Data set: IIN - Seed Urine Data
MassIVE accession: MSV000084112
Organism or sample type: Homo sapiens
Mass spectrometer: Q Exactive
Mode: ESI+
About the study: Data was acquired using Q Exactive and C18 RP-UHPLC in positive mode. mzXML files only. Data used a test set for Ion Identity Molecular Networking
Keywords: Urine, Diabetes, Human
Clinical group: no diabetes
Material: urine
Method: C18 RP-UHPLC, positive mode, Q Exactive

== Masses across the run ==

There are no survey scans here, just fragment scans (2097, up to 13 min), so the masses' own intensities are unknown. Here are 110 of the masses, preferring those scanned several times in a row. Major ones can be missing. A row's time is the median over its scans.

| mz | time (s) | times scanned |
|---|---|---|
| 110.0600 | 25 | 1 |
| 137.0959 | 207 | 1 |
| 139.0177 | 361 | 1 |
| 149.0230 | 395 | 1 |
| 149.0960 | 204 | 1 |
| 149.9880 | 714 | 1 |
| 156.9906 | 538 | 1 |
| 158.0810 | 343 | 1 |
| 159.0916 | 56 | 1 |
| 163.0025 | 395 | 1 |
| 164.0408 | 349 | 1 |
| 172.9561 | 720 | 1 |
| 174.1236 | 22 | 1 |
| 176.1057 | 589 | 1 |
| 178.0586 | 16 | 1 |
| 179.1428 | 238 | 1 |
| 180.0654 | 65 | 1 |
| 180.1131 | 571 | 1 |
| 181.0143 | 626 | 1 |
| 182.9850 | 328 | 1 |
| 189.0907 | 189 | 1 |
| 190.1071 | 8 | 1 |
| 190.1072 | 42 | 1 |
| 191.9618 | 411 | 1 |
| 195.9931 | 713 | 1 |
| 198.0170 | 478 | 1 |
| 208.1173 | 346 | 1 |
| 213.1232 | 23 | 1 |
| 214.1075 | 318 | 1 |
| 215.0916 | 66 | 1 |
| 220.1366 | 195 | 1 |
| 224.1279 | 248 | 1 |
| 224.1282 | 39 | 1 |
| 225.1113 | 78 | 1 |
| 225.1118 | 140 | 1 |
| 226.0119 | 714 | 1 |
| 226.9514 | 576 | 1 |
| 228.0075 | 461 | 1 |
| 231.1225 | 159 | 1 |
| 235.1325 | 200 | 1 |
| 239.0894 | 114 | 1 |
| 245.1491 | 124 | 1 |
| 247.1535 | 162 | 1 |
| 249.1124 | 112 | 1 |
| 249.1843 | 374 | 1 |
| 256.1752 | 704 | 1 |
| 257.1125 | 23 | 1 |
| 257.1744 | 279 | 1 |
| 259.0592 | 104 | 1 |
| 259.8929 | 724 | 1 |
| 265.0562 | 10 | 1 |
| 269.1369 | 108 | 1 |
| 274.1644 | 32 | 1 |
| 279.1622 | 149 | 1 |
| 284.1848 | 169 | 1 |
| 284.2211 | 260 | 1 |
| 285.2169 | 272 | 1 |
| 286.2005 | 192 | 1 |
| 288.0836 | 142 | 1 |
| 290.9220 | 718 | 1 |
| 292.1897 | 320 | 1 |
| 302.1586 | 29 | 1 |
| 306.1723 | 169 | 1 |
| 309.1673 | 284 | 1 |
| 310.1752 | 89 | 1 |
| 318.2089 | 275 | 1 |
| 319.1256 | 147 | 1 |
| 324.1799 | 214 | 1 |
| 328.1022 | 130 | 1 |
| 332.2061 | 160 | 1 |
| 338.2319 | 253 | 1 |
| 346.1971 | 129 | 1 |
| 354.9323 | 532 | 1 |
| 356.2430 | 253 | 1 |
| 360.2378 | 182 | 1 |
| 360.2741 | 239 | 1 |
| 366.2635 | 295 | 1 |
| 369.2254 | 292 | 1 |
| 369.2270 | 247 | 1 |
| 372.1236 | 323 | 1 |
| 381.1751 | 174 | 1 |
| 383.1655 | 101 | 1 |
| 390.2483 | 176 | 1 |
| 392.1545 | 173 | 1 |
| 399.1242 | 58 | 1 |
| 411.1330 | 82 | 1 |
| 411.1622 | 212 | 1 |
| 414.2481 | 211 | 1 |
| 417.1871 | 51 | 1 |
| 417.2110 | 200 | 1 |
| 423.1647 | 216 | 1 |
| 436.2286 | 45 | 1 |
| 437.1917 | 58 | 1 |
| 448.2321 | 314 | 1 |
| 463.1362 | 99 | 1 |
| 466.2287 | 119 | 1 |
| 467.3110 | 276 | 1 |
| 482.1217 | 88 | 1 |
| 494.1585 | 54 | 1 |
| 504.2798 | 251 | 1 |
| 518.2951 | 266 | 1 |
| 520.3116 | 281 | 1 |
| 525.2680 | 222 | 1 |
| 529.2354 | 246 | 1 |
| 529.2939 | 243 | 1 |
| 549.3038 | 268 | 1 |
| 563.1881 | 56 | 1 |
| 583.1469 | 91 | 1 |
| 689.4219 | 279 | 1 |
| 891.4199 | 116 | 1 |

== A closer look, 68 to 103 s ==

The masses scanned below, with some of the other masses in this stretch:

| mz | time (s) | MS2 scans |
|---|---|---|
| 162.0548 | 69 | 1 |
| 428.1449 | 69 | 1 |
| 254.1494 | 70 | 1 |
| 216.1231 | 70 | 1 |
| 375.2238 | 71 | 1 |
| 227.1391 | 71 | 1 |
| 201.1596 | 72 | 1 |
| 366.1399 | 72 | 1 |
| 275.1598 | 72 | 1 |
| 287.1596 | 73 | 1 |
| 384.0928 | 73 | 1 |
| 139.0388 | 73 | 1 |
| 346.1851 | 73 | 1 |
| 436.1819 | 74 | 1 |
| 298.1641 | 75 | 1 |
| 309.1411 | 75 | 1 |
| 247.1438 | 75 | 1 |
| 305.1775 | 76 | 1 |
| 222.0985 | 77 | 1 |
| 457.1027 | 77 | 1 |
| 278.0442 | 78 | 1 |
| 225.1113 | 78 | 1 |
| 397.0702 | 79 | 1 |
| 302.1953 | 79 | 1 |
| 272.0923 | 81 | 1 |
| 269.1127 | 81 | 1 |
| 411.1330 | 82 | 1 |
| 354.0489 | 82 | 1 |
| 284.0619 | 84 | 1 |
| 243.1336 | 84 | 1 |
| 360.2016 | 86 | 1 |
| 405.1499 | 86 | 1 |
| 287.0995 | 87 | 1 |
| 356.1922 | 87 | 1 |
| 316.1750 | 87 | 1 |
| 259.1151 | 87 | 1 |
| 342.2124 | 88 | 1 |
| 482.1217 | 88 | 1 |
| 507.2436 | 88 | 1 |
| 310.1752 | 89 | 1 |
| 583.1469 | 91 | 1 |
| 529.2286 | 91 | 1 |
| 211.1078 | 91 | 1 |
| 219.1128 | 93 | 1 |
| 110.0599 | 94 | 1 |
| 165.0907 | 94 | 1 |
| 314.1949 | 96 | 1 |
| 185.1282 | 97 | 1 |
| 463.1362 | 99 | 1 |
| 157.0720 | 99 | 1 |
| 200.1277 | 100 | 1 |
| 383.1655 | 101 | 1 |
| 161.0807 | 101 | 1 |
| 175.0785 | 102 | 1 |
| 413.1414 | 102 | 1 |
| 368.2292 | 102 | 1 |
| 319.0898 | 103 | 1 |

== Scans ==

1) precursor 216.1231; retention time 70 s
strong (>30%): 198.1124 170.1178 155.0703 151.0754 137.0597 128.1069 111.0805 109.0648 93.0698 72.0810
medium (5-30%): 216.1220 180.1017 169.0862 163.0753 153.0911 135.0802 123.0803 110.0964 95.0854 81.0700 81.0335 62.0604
The ion is C10H18NO4+.
Assigned peaks: 62.0604: C2H8NO+ | 72.0810: C4H10N+ | 81.0335: C5H5O+ | 81.0700: C6H9+ | 93.0698: C7H9+ | 95.0854: C7H11+ | 109.0648: C7H9O+ | 110.0964: C7H12N+ | 111.0805: C7H11O+ | 123.0803: C8H11O+ loss of C2H7NO3 | 128.1069: C7H14NO+ loss of C3H4O3 | 135.0802: C9H11O+ | 137.0597: C8H9O2+ | 151.0754: C9H11O2+ | 153.0911: C9H13O2+ loss of CH5NO2 | 155.0703: C8H11O3+ loss of C2H7NO | 163.0753: C10H11O2+ loss of 2 H2O + NH3 | 169.0862: C9H13O3+ loss of CH5NO | 170.1178: C9H16NO2+ loss of CH2O2 | 180.1017: C10H14NO2+ loss of 2 H2O | 198.1124: C10H16NO3+ loss of H2O | 216.1220: precursor

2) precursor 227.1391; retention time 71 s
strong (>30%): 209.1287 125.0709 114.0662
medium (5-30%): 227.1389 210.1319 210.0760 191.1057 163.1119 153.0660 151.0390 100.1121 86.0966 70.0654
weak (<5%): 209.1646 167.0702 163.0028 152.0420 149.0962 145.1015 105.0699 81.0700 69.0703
Likely formula C11H18N2O3 ([M+H]+, ion C11H19N2O3+).
Structure candidates for C11H18N2O3 [M+H]+, most likely first: cyclo(2-Hydroxy-Pro-Leu), CC(C)CC1NC(=O)C2(O)CCCN2C1=O (0.07) | Cyclo-(L-Pro-4-OH-Leu), CC(C)(O)CC1NC(=O)C2CCCN2C1=O (0.06) | none of these (0.87)
Assigned peaks: 70.0654: C4H8N+ | 86.0966: C5H12N+ | 100.1121: C6H14N+ | 125.0709: C6H9N2O+ | 153.0660: C7H9N2O2+ loss of C4H10O | 209.1287: C11H17N2O2+ loss of H2O | 227.1389: precursor

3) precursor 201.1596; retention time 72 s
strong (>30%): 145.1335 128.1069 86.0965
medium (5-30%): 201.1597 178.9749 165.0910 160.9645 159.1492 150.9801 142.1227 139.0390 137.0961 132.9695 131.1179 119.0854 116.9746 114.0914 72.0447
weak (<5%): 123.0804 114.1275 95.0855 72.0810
The ion is C10H21N2O2+. Likely class: Carboxylic acids and derivatives.
Assigned peaks: 72.0447: C3H6NO+ | 72.0810: C4H10N+ | 86.0965: C5H12N+ | 95.0855: C7H11+ | 114.0914: C6H12NO+ loss of C4H9NO | 114.1275: C7H16N+ loss of C3H5NO2 | 119.0854: C9H11+ | 123.0804: C8H11O+ | 128.1069: C7H14NO+ loss of C3H7NO | 131.1179: C6H15N2O+ loss of C4H6O | 137.0961: C9H13O+ | 142.1227: C8H16NO+ loss of C2H5NO | 145.1335: C7H17N2O+ loss of C3H4O | 159.1492: C8H19N2O+ loss of C2H2O | 201.1597: precursor

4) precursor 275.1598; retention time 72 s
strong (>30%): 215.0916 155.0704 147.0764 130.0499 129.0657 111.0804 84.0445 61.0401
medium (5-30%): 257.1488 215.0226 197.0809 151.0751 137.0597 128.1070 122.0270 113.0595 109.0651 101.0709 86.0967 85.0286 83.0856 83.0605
Likely formula C12H22N2O5 ([M+H]+, ion C12H23N2O5+). Likely class: Carboxylic acids and derivatives.
Structure candidates for C12H22N2O5 [M+H]+, most likely first: N(2)-(3-hydroxy-3-methylhexanoyl)-glutamine, CCCC(C)(O)CC(=O)NC(CCC(N)=O)C(=O)O (0.06) | 5-amino-2-(3-hydroxyheptanoylamino)-5-oxopentanoic acid, CCCCC(O)CC(=O)NC(CCC(N)=O)C(=O)O (in silico) (0.04) | none of these (0.90)
Assigned peaks: 83.0605: C4H7N2+ | 83.0856: C6H11+ | 84.0445: C4H6NO+ | 85.0286: C4H5O2+ | 86.0967: C5H12N+ | 101.0709: C4H9N2O+ | 109.0651: C7H9O+ | 111.0804: C7H11O+ | 113.0595: C6H9O2+ | 128.1070: C7H14NO+ | 129.0657: C5H9N2O2+ | 130.0499: C5H8NO3+ | 137.0597: C8H9O2+ | 147.0764: C5H11N2O3+ | 151.0751: C9H11O2+ | 155.0704: C8H11O3+ | 197.0809: C10H13O4+ | 215.0916: C10H15O5+ loss of C2H8N2 | 257.1488: C12H21N2O4+ loss of H2O

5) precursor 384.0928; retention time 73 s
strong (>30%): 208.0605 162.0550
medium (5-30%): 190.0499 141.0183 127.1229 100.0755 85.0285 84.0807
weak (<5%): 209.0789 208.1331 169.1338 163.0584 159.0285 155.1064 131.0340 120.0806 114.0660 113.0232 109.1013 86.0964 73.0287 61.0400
Likely formula C16H17NO10 ([M+H]+, ion C16H18NO10+). Likely class: Organooxygen compounds.
Assigned peaks: 84.0807: C5H10N+ | 85.0285: C4H5O2+ | 100.0755: C5H10NO+ | 109.1013: C8H13+ | 113.0232: C5H5O3+ | 141.0183: C6H5O4+ | 162.0550: C9H8NO2+ | 190.0499: C10H8NO3+ | 208.0605: C10H10NO4+

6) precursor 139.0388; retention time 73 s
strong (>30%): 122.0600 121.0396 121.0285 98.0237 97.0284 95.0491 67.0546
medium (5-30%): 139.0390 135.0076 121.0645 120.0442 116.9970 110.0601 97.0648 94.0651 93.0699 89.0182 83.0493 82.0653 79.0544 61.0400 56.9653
Likely formula C7H6O3 ([M+H]+, ion C7H7O3+).

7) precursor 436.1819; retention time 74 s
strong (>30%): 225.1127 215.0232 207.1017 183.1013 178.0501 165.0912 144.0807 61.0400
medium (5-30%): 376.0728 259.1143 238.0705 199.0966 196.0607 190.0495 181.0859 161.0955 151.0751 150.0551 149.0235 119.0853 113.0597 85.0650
Ion formula probably C18H30NO11+. A better scan would help confirm this.
Assigned peaks: 85.0650: C5H9O+ | 113.0597: C6H9O2+ | 119.0853: C9H11+ | 149.0235: C8H5O3+ | 150.0551: C8H8NO2+ | 151.0751: C9H11O2+ | 161.0955: C11H13O+ | 165.0912: C10H13O2+ | 178.0501: C9H8NO3+ | 181.0859: C10H13O3+ | 183.1013: C10H15O3+ | 190.0495: C10H8NO3+ | 196.0607: C9H10NO4+ | 199.0966: C10H15O4+ | 207.1017: C12H15O3+ | 225.1127: C12H17O4+ | 238.0705: C11H12NO5+

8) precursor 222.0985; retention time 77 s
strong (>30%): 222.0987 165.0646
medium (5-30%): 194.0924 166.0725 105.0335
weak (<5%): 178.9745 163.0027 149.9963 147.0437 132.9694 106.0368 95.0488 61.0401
The ion is C9H12N5O2+. Likely class: Pteridines and derivatives.
Assigned peaks: 165.0646: C6H7N5O+• | 166.0725: C6H8N5O+ loss of C3H4O | 222.0987: precursor

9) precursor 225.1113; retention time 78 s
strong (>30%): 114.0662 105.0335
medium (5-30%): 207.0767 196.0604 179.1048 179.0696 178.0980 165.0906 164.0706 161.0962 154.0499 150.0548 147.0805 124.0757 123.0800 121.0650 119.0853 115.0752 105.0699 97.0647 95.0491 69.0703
Ion formula probably C12H17O4+. May be an in-source fragment.

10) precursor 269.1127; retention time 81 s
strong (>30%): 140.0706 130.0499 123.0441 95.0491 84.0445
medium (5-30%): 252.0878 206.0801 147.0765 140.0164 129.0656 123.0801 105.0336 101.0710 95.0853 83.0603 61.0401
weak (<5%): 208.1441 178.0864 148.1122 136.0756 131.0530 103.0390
Likely formula C12H16N2O5 ([M+H]+, ion C12H17N2O5+). Likely class: Carboxylic acids and derivatives.
Assigned peaks: 83.0603: C4H7N2+ | 84.0445: C4H6NO+ | 95.0491: C6H7O+ | 95.0853: C7H11+ | 101.0710: C4H9N2O+ | 105.0336: C7H5O+ | 123.0441: C7H7O2+ | 123.0801: C8H11O+ | 129.0656: C5H9N2O2+ | 130.0499: C5H8NO3+ | 140.0706: C7H10NO2+ | 147.0765: C5H11N2O3+ | 148.1122: C10H14N+ | 206.0801: C11H12NO3+ loss of CH5NO2 | 252.0878: C12H14NO5+ loss of NH3

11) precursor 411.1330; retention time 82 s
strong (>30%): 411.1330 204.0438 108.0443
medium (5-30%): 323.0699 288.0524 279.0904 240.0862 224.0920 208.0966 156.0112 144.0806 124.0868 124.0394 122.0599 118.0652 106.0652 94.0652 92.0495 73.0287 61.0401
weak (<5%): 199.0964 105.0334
Likely formula C17H22N4O6S ([M+H]+, ion C17H23N4O6S+). Likely class: Benzene and substituted derivatives.
Structure candidates for C17H22N4O6S [M+H]+, most likely first: Cc1cc(C)nc(NS(=O)(=O)c2ccc(NC3OCC(O)C(O)C3O)cc2)n1 (in silico) (0.22) | none of these (0.78)
Assigned peaks: 73.0287: C3H5O2+ | 92.0495: C6H6N+ | 94.0652: C6H8N+ | 105.0334: C7H5O+ | 106.0652: C7H8N+ | 108.0443: C6H6NO+ | 118.0652: C8H8N+ | 122.0599: C7H8NO+ | 124.0394: C6H6NO2+ | 124.0868: C6H10N3+ | 144.0806: C10H10N+ | 156.0112: C6H6NO2S+ | 199.0964: C10H15O4+ | 208.0966: C11H14NO3+ | 224.0920: C11H14NO4+ | 240.0862: C11H14NO5+ | 279.0904: C12H15N4O2S+ | 323.0699: C14H15N2O5S+ loss of C3H8N2O | 411.1330: precursor

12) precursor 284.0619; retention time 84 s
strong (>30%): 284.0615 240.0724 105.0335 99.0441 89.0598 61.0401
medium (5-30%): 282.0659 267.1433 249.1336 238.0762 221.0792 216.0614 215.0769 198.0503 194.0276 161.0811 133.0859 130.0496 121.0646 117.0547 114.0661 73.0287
Ion C9H10N5O6+; neutral C9H9N5O6, RDBE 8; structure open.
Assigned peaks: 73.0287: C3H5O2+ | 99.0441: C5H7O2+ | 130.0496: C5H8NO3+ | 198.0503: C7H8N3O4+ loss of C2H2N2O2 | 216.0614: C7H10N3O5+ loss of C2N2O | 240.0724: C8H10N5O4+ loss of CO2 | 284.0615: precursor

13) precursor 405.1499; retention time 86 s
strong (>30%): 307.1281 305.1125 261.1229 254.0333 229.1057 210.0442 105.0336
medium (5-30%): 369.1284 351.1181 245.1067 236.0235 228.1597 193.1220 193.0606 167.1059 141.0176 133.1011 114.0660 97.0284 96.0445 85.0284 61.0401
Ion formula probably C16H25N2O10+. Another ion of the same compound would help confirm this.
Assigned peaks: 85.0284: C4H5O2+ | 96.0445: C5H6NO+ | 97.0284: C5H5O2+ | 105.0336: C7H5O+ | 133.1011: C10H13+ | 141.0176: C6H5O4+ | 167.1059: C10H15O2+ | 193.0606: C9H9N2O3+ | 193.1220: C12H17O2+ | 228.1597: C12H22NO3+ | 261.1229: C14H17N2O3+ | 305.1125: C15H17N2O5+ | 307.1281: C15H19N2O5+ | 351.1181: C16H19N2O7+ loss of 3 H2O | 369.1284: C16H21N2O8+ loss of 2 H2O

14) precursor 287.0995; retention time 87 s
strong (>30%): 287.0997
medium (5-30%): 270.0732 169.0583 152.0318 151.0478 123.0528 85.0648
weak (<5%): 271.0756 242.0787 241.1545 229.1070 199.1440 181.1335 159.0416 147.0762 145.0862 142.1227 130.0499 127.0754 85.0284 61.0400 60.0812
Best structure, with high confidence: Phenylacetylglutamine, NC(=O)CCC(NC(=O)Cc1ccccc1)C(=O)O (C13H16N2O4, [M+Na]+). Likely class: Carboxylic acids and derivatives.
Structure candidates for C13H16N2O4 [M+Na]+, most likely first: Phenylacetylglutamine, NC(=O)CCC(NC(=O)Cc1ccccc1)C(=O)O (0.91) | none of these (0.09)
Assigned peaks: 60.0812: C3H10N+ | 85.0284: C4H5O2+ | 85.0648: C5H9O+ | 123.0528: C4H8N2NaO+ | 127.0754: C7H11O2+ | 130.0499: C5H8NO3+ from *C(CCC(N)=O)C(=O)O | 145.0862: C7H13O3+ | 147.0762: C5H11N2O3+ from *NC(CCC(N)=O)C(=O)O | 151.0478: C5H8N2NaO2+ | 152.0318: C5H7NNaO3+ | 159.0416: C8H8NaO2+ | 169.0583: C5H10N2NaO3+ | 242.0787: C12H13NNaO3+ loss of CH3NO | 270.0732: C13H13NNaO4+ loss of NH3 | 287.0997: precursor

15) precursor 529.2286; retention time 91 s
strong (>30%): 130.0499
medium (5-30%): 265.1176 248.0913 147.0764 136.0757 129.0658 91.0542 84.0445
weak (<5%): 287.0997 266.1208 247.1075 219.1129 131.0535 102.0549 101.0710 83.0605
Elutes with scan 14, and together they fit one molecule, C13H16N2O4, as [M+Na]+ there and [2M+H]+ here. So this ion is probably C26H33N4O8+.
Assigned peaks: 84.0445: C4H6NO+ | 91.0542: C7H7+ | 129.0658: C5H9N2O2+ | 130.0499: C5H8NO3+ | 136.0757: C8H10NO+ | 147.0764: C5H11N2O3+ | 247.1075: C13H15N2O3+ | 248.0913: C13H14NO4+ | 265.1176: C13H17N2O4+

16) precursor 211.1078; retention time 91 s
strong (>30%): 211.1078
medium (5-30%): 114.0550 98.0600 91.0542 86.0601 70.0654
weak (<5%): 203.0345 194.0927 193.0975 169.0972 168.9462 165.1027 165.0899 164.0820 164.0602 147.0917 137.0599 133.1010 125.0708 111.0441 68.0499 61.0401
The ion is C10H15N2O3+. Likely class: Carboxylic acids and derivatives.
Structure candidates for C10H14N2O3 [M+H]+, most likely first: Cyclic-Pro-hyp, O=C1C2CC(O)CN2C(=O)C2CCCN12 (0.28) | Pelopurin A, O=C1C2CCCN2C(=O)C2(O)CCCN12 (0.04) | O=C1C2C(O)CCN2C(=O)C2CCCN12 (in silico) (0.04) | none of these (0.64)
Assigned peaks: 70.0654: C4H8N+ | 86.0601: C4H8NO+ | 91.0542: C7H7+ | 98.0600: C5H8NO+ | 111.0441: C6H7O2+ | 114.0550: C5H8NO2+ loss of C5H7NO | 211.1078: precursor

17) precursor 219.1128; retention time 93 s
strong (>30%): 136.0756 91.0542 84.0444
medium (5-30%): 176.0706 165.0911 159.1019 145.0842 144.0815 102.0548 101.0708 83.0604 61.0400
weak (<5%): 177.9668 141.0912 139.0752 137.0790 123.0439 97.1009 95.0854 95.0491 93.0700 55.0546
The ion is C12H15N2O2+. Likely class: Benzene and substituted derivatives.
Assigned peaks: 55.0546: C4H7+ | 83.0604: C4H7N2+ | 84.0444: C4H6NO+ | 91.0542: C7H7+ | 95.0854: C7H11+ | 101.0708: C4H9N2O+ | 102.0548: C4H8NO2+ | 136.0756: C8H10NO+ loss of C4H5NO | 141.0912: C8H13O2+ loss of C4H2N2 | 144.0815: C10H10N+ loss of C2H5NO2 | 165.0911: C10H13O2+ loss of C2H2N2 | 176.0706: C10H10NO2+ loss of C2H5N

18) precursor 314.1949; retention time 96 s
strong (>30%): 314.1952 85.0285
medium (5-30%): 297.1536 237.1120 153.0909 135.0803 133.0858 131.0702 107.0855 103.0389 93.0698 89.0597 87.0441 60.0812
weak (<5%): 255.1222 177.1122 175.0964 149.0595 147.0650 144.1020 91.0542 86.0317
Lipid: CAR 9:2;O (C16H27NO5, [M+H]+).
Assigned peaks: 60.0812: C3H10N+ | 85.0285: C4H5O2+ | 87.0441: C4H7O2+ | 89.0597: C4H9O2+ | 93.0698: C7H9+ | 103.0389: C4H7O3+ | 107.0855: C8H11+ | 131.0702: C6H11O3+ | 133.0858: C6H13O3+ | 135.0803: C9H11O+ | 144.1020: C7H14NO2+ | 153.0909: C9H13O2+ | 237.1120: C13H17O4+ | 255.1222: C13H19O5+ loss of C3H9N | 314.1952: precursor

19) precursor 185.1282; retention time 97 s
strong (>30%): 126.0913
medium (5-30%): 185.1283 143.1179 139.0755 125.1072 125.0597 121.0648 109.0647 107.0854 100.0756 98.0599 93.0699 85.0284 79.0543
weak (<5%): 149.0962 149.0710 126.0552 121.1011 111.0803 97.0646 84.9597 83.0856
Ion formula probably C9H17N2O2+.
Assigned peaks: 79.0543: C6H7+ | 85.0284: C4H5O2+ | 93.0699: C7H9+ loss of C2H8N2O2 | 98.0599: C5H8NO+ loss of C4H9NO | 100.0756: C5H10NO+ loss of C4H7NO | 107.0854: C8H11+ loss of CH6N2O2 | 109.0647: C7H9O+ loss of C2H8N2O | 121.0648: C8H9O+ | 125.0597: C7H9O2+ loss of C2H8N2 | 125.1072: C7H13N2+ loss of C2H4O2 | 126.0913: C7H12NO+ loss of C2H5NO | 139.0755: C8H11O2+ loss of CH6N2 | 143.1179: C7H15N2O+ loss of C2H2O | 185.1283: precursor

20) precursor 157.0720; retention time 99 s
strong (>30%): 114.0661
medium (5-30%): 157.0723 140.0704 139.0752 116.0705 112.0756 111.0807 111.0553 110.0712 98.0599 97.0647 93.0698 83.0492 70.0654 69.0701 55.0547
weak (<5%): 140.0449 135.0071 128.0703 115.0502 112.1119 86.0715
The ion is C5H9N4O2+.
Assigned peaks: 70.0654: C4H8N+ loss of CHN3O2 | 86.0715: C3H8N3+ loss of C2HNO2 | 114.0661: C4H8N3O+ loss of HNCO | 157.0723: precursor

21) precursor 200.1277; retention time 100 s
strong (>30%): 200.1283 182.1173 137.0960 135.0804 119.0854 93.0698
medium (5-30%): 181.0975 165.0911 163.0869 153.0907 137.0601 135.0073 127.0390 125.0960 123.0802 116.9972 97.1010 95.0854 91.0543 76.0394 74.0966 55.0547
The ion is C10H18NO3+.
Assigned peaks: 55.0547: C4H7+ | 74.0966: C4H12N+ | 76.0394: C2H6NO2+ | 91.0543: C7H7+ | 93.0698: C7H9+ | 95.0854: C7H11+ | 97.1010: C7H13+ | 119.0854: C9H11+ | 123.0802: C8H11O+ loss of C2H7NO2 | 125.0960: C8H13O+ loss of C2H5NO2 | 127.0390: C6H7O3+ loss of C4H11N | 135.0804: C9H11O+ | 137.0601: C8H9O2+ | 137.0960: C9H13O+ loss of CH5NO2 | 153.0907: C9H13O2+ loss of CH5NO | 165.0911: C10H13O2+ loss of H2O + NH3 | 182.1173: C10H16NO2+ loss of H2O | 200.1283: precursor

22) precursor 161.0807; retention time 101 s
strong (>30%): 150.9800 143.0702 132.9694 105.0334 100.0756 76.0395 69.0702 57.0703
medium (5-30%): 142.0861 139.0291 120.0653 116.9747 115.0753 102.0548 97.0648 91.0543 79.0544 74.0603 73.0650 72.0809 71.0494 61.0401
Likely formula C7H12O4 ([M+H]+, ion C7H13O4+). Much of the strong signal is not assigned to this ion.

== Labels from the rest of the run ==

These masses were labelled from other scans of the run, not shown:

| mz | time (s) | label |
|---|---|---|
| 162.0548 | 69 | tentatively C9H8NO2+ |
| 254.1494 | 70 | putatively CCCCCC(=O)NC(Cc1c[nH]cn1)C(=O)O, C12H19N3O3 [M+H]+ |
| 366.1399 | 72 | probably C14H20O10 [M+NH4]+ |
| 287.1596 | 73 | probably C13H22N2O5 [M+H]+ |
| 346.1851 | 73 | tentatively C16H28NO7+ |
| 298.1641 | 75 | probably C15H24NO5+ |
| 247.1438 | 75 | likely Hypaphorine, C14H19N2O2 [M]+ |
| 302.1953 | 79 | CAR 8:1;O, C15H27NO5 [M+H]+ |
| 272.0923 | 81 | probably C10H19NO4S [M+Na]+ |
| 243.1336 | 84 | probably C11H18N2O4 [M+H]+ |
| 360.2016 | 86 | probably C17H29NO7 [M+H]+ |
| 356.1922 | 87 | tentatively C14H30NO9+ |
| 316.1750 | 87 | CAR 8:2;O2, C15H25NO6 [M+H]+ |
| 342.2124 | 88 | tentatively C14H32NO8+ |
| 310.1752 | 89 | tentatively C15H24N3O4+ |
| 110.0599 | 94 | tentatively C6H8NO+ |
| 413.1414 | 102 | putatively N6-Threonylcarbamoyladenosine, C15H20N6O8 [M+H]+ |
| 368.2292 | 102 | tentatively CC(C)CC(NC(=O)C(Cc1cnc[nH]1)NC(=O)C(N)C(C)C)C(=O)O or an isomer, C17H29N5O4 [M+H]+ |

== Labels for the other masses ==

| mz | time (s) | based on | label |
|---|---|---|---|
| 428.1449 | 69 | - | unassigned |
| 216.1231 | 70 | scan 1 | C10H18NO4+ |
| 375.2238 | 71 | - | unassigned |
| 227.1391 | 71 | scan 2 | probably C11H18N2O3 [M+H]+ |
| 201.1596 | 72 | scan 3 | C10H21N2O2+ |
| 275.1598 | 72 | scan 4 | probably C12H22N2O5 [M+H]+ |
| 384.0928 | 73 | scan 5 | probably C16H17NO10 [M+H]+ |
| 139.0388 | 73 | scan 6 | probably C7H6O3 [M+H]+ |
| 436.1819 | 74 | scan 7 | tentatively C18H30NO11+ |
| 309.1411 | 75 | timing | probably [M+Na]+ of the molecule that gives 287.1596 (C13H22N2O5) |
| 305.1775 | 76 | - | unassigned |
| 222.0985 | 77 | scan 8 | C9H12N5O2+ |
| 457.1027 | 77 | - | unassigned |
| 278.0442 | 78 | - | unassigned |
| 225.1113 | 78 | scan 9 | tentatively C12H17O4+ |
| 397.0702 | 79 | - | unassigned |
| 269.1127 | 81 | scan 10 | probably C12H16N2O5 [M+H]+ |
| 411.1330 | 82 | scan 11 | probably C17H22N4O6S [M+H]+ |
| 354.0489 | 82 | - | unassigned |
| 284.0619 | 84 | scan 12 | C9H10N5O6+ |
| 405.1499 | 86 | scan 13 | tentatively C16H25N2O10+ |
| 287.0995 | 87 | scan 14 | Phenylacetylglutamine, C13H16N2O4 [M+Na]+ |
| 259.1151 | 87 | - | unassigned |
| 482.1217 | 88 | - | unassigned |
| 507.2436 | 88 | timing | probably [2M+Na]+ of the molecule that gives 243.1336 (C11H18N2O4) |
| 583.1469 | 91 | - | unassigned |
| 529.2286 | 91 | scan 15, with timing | probably [2M+H]+ of the molecule that gives 287.0995 (Phenylacetylglutamine) |
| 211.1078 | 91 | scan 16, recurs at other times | C10H15N2O3+ (perhaps background, or a peak's tail) |
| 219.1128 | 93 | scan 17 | C12H15N2O2+ |
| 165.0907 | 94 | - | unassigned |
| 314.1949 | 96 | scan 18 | CAR 9:2;O, C16H27NO5 [M+H]+ |
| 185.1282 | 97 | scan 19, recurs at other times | tentatively C9H17N2O2+ (perhaps background, or a peak's tail) |
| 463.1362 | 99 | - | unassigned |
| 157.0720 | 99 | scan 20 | C5H9N4O2+ |
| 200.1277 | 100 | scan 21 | C10H18NO3+ |
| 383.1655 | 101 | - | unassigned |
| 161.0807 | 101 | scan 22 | probably C7H12O4 [M+H]+ (the spectrum may be mixed) |
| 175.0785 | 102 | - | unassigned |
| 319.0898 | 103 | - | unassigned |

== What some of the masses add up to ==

- At 73 s, 2 masses probably come from one molecule, C13H22N2O5: 287.1596 [M+H]+ and 309.1411 [M+Na]+.
- At 84 s, 2 masses probably come from one molecule, C11H18N2O4: 243.1336 [M+H]+ and 507.2436 [2M+Na]+.
- At 87 s, 2 masses probably come from one molecule, Phenylacetylglutamine (C13H16N2O4): 287.0995 [M+Na]+ and 529.2286 [2M+H]+.